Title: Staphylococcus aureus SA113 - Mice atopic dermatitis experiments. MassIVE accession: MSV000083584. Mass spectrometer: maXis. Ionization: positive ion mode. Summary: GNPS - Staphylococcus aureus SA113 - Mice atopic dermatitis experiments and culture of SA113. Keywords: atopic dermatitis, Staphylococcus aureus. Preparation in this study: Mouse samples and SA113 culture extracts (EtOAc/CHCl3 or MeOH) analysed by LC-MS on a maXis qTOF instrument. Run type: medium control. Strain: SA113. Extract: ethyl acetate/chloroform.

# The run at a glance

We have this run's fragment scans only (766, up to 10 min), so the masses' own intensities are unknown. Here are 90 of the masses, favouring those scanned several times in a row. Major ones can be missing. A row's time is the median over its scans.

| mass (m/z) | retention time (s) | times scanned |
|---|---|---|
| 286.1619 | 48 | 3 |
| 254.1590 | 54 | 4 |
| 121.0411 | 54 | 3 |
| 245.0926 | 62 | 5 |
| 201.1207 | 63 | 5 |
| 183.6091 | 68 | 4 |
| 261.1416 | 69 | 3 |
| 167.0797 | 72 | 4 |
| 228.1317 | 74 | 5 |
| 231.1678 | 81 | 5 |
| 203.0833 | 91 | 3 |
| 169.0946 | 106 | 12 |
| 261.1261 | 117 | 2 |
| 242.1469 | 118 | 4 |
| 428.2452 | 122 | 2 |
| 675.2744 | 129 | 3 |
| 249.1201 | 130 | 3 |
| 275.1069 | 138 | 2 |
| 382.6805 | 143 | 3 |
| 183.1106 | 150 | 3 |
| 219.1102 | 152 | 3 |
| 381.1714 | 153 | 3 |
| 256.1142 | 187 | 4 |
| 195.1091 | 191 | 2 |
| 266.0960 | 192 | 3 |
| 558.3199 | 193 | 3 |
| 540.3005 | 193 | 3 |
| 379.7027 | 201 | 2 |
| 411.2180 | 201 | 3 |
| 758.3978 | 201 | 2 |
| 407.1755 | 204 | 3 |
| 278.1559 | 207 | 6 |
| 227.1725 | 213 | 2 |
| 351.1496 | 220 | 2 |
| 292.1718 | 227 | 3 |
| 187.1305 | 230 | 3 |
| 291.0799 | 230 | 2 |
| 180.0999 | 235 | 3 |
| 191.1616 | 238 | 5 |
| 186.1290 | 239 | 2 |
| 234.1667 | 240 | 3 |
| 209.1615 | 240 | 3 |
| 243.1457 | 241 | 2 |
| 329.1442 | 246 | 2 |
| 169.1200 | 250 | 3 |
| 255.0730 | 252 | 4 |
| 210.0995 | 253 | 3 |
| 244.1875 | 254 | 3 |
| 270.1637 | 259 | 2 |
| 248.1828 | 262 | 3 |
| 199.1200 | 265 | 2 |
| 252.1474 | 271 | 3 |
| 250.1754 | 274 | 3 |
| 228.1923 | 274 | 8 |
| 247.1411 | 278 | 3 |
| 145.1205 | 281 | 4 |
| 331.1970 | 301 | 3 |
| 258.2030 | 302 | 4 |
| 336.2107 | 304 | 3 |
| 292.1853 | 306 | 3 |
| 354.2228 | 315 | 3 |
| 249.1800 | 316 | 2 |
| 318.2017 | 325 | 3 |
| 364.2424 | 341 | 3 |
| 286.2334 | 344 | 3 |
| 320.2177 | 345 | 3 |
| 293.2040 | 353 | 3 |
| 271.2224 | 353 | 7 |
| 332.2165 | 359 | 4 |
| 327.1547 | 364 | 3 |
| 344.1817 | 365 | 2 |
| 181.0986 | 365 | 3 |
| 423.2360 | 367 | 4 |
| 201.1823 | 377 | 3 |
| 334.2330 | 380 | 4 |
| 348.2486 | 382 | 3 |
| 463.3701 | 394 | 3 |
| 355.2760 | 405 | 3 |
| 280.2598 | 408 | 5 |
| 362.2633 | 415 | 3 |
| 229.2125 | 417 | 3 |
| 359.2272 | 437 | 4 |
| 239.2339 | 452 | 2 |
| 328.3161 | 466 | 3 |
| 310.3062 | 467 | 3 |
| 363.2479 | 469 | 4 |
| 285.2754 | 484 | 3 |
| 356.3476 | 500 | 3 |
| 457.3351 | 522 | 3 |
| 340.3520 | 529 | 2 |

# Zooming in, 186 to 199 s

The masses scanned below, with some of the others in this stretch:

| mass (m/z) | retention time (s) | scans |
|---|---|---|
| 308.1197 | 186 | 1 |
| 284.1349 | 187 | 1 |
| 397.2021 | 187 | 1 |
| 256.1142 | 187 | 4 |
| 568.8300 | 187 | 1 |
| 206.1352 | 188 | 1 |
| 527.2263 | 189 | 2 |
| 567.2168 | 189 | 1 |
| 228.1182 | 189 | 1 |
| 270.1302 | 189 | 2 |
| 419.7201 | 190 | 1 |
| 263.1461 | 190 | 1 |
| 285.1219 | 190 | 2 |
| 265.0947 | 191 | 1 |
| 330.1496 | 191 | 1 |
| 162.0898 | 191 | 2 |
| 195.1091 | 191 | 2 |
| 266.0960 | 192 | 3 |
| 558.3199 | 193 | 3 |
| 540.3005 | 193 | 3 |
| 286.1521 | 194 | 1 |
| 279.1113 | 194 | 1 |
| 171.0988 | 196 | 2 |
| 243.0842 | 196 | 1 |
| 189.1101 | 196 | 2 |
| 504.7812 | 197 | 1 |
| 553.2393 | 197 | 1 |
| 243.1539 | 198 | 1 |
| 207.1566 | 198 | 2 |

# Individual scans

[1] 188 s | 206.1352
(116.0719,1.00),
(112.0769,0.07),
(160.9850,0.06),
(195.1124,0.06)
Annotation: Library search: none. Formula candidates: C9H20NO4+ 0.18.

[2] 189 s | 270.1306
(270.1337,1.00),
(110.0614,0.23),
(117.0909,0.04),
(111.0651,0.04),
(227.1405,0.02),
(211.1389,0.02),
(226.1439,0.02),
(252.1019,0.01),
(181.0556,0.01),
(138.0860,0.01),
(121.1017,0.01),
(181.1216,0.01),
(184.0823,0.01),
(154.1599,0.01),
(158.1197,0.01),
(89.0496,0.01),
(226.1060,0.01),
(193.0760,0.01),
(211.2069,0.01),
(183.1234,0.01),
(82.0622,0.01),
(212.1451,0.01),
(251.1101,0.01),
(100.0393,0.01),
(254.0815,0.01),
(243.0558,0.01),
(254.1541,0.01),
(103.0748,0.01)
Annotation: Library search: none. Formula candidates: C13H20NO5+ 0.36.

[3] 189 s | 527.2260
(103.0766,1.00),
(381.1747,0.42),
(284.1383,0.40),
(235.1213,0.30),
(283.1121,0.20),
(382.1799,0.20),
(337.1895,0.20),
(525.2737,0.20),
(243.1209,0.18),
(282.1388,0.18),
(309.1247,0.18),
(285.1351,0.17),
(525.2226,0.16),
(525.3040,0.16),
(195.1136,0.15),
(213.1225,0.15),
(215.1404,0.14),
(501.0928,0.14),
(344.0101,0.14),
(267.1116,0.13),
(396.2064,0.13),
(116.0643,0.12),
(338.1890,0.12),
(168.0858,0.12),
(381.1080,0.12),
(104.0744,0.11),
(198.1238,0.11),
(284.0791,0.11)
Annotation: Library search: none. Formula: undetermined. Losses from the precursor: C6H10O4 to 381.1747.

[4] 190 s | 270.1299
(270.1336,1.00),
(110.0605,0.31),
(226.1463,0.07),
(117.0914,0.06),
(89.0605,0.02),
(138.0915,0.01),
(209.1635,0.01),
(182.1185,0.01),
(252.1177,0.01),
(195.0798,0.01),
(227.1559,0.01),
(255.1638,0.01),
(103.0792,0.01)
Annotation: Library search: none. Formula candidates: C13H20NO5+ 0.73. The first would be C13H19NO5 as [M+H]+. Under C13H20NO5+: fragment formulas: 226.1463 C12H20NO3+, 138.0915 C8H12NO+, 117.0914 C6H13O2+, 110.0605 C6H8NO+, 89.0605 C4H9O2+.

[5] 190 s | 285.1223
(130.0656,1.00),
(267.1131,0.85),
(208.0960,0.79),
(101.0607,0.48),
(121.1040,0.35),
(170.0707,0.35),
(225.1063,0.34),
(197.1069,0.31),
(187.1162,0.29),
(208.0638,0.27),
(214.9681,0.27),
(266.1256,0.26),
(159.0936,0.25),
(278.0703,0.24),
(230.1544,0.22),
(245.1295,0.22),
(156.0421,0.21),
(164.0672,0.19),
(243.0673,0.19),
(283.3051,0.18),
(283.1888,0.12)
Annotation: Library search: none. Formula: undetermined. Losses from the precursor: H2O to 267.1131. Low-mass fragments fit 130.0656 C9H8N+.

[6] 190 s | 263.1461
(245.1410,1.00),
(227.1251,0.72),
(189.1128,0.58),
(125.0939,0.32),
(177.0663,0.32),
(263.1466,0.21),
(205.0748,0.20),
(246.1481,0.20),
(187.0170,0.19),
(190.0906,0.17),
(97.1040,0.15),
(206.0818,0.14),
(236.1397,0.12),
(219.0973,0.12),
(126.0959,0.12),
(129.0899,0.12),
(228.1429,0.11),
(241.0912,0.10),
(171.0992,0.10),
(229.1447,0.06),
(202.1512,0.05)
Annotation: Tentative composition C12H23O6+. This scan alone may not settle the call.

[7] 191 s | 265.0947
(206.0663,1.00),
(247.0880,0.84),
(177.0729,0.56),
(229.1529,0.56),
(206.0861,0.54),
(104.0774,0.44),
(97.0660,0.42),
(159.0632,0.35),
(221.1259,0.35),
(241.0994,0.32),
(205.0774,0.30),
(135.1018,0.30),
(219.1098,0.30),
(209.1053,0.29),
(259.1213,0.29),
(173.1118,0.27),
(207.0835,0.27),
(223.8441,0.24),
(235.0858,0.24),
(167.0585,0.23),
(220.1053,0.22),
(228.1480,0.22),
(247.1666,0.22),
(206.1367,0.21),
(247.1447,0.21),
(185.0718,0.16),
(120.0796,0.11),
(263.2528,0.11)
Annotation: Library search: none. Formula: undetermined. Losses from the precursor: H2O to 247.0880, CH2O to 235.0858, C2H4O2 to 205.0774. Low-mass fragments fit 135.1018 C6H15O3+.

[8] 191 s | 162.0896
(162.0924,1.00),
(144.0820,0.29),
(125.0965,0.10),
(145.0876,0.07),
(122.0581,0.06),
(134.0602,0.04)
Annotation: C10H12NO+; most likely C10H11NO as [M+H]+. No structure assigned.
Peak assignments: 162.0924 = precursor | 144.0820 = C10H10N+ | 134.0602 = C8H8NO+
Candidates for C10H11NO [M+H]+, with the chance of each: 0.30 Indole-3-ethanol, OCCc1c[nH]c2ccccc12 | 0.06 6-methyl-5,6-dihydro-2H-isoquinolin-1-one, CC1C=Cc2c(cc[nH]c2=O)C1 | 0.03 1,2-dihydropyrido[1,2-a]azepin-2-ol, OC1C=CN2C=CC=CC=C2C1 | 0.61 not listed

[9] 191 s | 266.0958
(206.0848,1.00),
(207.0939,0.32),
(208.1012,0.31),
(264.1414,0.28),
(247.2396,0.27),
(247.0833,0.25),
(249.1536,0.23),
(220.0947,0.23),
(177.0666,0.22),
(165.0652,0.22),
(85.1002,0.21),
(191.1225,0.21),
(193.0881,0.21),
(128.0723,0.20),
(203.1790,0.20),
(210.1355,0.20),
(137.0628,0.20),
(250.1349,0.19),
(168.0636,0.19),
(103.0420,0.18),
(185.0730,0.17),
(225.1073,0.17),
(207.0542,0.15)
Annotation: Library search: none. Formula: undetermined. Losses from the precursor: CH2O2 to 220.0947. Low-mass fragments fit 128.0723 C6H10NO2+, 85.1002 C6H13+.

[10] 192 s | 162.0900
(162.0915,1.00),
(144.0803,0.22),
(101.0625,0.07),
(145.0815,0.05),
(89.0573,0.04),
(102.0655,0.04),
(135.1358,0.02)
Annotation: [M+H]+ of C10H11NO; best candidate, uncertain: Indole-3-ethanol, OCCc1c[nH]c2ccccc12.
Peak assignments: 162.0915 = precursor | 144.0803 = C10H10N+
Candidates for C10H11NO [M+H]+, with the chance of each: 0.52 Indole-3-ethanol, OCCc1c[nH]c2ccccc12 | 0.48 not listed

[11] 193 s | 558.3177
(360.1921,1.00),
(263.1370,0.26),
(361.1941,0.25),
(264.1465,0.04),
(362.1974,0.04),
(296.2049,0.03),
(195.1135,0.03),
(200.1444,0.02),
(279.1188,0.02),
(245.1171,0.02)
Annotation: Likely CC(C)C(N)C(=O)NC(C(=O)N1CCCC1C(=O)N1CCCC1C(=O)NC(Cc1ccccc1)C(=O)O)C(C)C or a close isomer (C29H43N5O6, [M+H]+). Likely class: Polypeptides.

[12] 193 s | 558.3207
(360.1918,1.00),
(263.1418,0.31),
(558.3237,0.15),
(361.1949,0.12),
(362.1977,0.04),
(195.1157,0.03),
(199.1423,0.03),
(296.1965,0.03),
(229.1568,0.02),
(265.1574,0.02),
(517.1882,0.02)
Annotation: Likely CC(C)C(N)C(=O)NC(C(=O)N1CCCC1C(=O)N1CCCC1C(=O)NC(Cc1ccccc1)C(=O)O)C(C)C or a close isomer (C29H43N5O6, [M+H]+). Likely class: Polypeptides.

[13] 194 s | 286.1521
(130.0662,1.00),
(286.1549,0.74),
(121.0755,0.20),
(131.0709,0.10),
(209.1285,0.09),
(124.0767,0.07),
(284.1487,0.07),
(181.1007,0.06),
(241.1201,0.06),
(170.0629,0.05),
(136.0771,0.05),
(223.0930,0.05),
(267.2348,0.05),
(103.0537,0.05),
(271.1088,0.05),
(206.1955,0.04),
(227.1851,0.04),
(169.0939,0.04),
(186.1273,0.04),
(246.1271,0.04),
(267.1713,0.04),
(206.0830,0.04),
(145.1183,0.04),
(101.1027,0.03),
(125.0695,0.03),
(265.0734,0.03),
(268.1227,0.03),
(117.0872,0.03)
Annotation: Tentative composition C16H20N3O2+. This scan alone may not settle the call.
Peak assignments: 209.1285 = C11H17N2O2+ | 181.1007 = C14H13+ | 136.0771 = C8H10NO+ | 130.0662 = C9H8N+ | 124.0767 = C7H10NO+ | 121.0755 = C7H9N2+ | 103.0537 = C8H7+

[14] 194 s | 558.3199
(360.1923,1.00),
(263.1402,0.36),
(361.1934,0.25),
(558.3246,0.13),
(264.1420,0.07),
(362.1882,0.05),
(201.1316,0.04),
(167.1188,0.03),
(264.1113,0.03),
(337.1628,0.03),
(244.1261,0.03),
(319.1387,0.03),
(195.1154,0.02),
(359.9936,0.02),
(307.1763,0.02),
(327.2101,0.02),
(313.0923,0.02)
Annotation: Likely CC(C)C(N)C(=O)NC(C(=O)N1CCCC1C(=O)N1CCCC1C(=O)NC(Cc1ccccc1)C(=O)O)C(C)C or a close isomer (C29H43N5O6, [M+H]+). Likely class: Polypeptides.
Peak assignments: 558.3246 = precursor | 263.1402 = C14H19N2O3+

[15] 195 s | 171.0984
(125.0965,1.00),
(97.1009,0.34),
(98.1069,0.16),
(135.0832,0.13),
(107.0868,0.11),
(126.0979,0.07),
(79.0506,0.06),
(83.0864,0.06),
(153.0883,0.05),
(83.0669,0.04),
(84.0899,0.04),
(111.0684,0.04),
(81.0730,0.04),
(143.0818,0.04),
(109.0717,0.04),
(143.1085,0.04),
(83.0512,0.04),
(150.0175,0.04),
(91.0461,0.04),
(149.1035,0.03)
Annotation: Composition C9H15O3+; not identified further. This scan alone may not settle the call.
Peak assignments: 143.1085 = C8H15O2+ | 125.0965 = C8H13O+ | 107.0868 = C8H11+ | 97.1009 = C7H13+ | 83.0864 = C6H11+

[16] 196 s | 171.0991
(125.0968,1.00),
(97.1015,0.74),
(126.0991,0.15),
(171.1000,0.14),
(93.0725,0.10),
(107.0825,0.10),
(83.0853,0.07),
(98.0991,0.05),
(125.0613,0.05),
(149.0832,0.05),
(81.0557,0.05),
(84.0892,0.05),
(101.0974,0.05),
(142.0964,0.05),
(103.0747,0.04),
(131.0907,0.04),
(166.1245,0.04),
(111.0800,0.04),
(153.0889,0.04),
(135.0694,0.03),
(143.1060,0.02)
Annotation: Composition C9H15O3+; not identified further. This scan alone may not settle the call.
Peak assignments: 171.1000 = precursor | 125.0968 = C8H13O+ | 125.0613 = C7H9O2+ | 111.0800 = C7H11O+ | 103.0747 = C5H11O2+ | 101.0974 = C6H13O+ | 97.1015 = C7H13+ | 83.0853 = C6H11+

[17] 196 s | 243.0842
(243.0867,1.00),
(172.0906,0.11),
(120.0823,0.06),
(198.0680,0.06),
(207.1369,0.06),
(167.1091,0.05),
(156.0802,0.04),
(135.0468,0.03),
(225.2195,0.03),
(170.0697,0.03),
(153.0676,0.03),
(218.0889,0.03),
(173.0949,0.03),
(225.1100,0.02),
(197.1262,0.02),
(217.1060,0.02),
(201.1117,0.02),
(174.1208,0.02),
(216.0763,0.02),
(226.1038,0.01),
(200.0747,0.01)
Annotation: Tentative composition C12H11N4O2+.

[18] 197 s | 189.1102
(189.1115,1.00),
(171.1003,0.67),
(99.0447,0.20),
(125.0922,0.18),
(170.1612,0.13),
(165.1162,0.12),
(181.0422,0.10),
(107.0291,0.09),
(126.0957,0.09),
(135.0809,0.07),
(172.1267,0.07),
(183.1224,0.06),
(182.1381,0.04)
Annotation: C9H17O4+; most likely C9H16O4 as [M+H]+. No structure assigned.
Peak assignments: 189.1115 = precursor | 171.1003 = C9H15O3+ | 135.0809 = C9H11O+ | 99.0447 = C5H7O2+
Candidates for C9H16O4 [M+H]+, with the chance of each: 0.19 Azelaic acid, O=C(O)CCCCCCCC(=O)O | 0.81 not listed

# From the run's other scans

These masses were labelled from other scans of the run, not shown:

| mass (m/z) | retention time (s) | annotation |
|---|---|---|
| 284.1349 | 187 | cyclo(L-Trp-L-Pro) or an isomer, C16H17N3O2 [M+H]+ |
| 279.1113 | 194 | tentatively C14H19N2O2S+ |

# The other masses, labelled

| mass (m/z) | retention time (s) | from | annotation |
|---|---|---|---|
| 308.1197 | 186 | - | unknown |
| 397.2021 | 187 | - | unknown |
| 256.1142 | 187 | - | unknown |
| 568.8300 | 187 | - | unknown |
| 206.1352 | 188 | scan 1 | unknown |
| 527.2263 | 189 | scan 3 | unknown |
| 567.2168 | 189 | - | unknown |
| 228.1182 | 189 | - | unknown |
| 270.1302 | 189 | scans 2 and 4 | unknown |
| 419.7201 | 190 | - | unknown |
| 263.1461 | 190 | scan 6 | tentatively C12H23O6+ |
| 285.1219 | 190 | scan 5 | unknown |
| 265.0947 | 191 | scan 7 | unknown |
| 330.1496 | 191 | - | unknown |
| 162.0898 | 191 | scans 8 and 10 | tentatively Indole-3-ethanol, C10H11NO [M+H]+ |
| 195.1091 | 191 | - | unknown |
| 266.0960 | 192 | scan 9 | unknown |
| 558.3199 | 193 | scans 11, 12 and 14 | likely CC(C)C(N)C(=O)NC(C(=O)N1CCCC1C(=O)N1CCCC1C(=O)NC(Cc1ccccc1)C(=O)O)C(C)C or an isomer, C29H43N5O6 [M+H]+ |
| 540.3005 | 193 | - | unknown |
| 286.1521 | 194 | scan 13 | tentatively C16H20N3O2+ |
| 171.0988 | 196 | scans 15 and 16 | probably C9H15O3+ |
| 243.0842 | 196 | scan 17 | tentatively C12H11N4O2+ |
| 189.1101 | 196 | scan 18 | probably C9H16O4 [M+H]+ |
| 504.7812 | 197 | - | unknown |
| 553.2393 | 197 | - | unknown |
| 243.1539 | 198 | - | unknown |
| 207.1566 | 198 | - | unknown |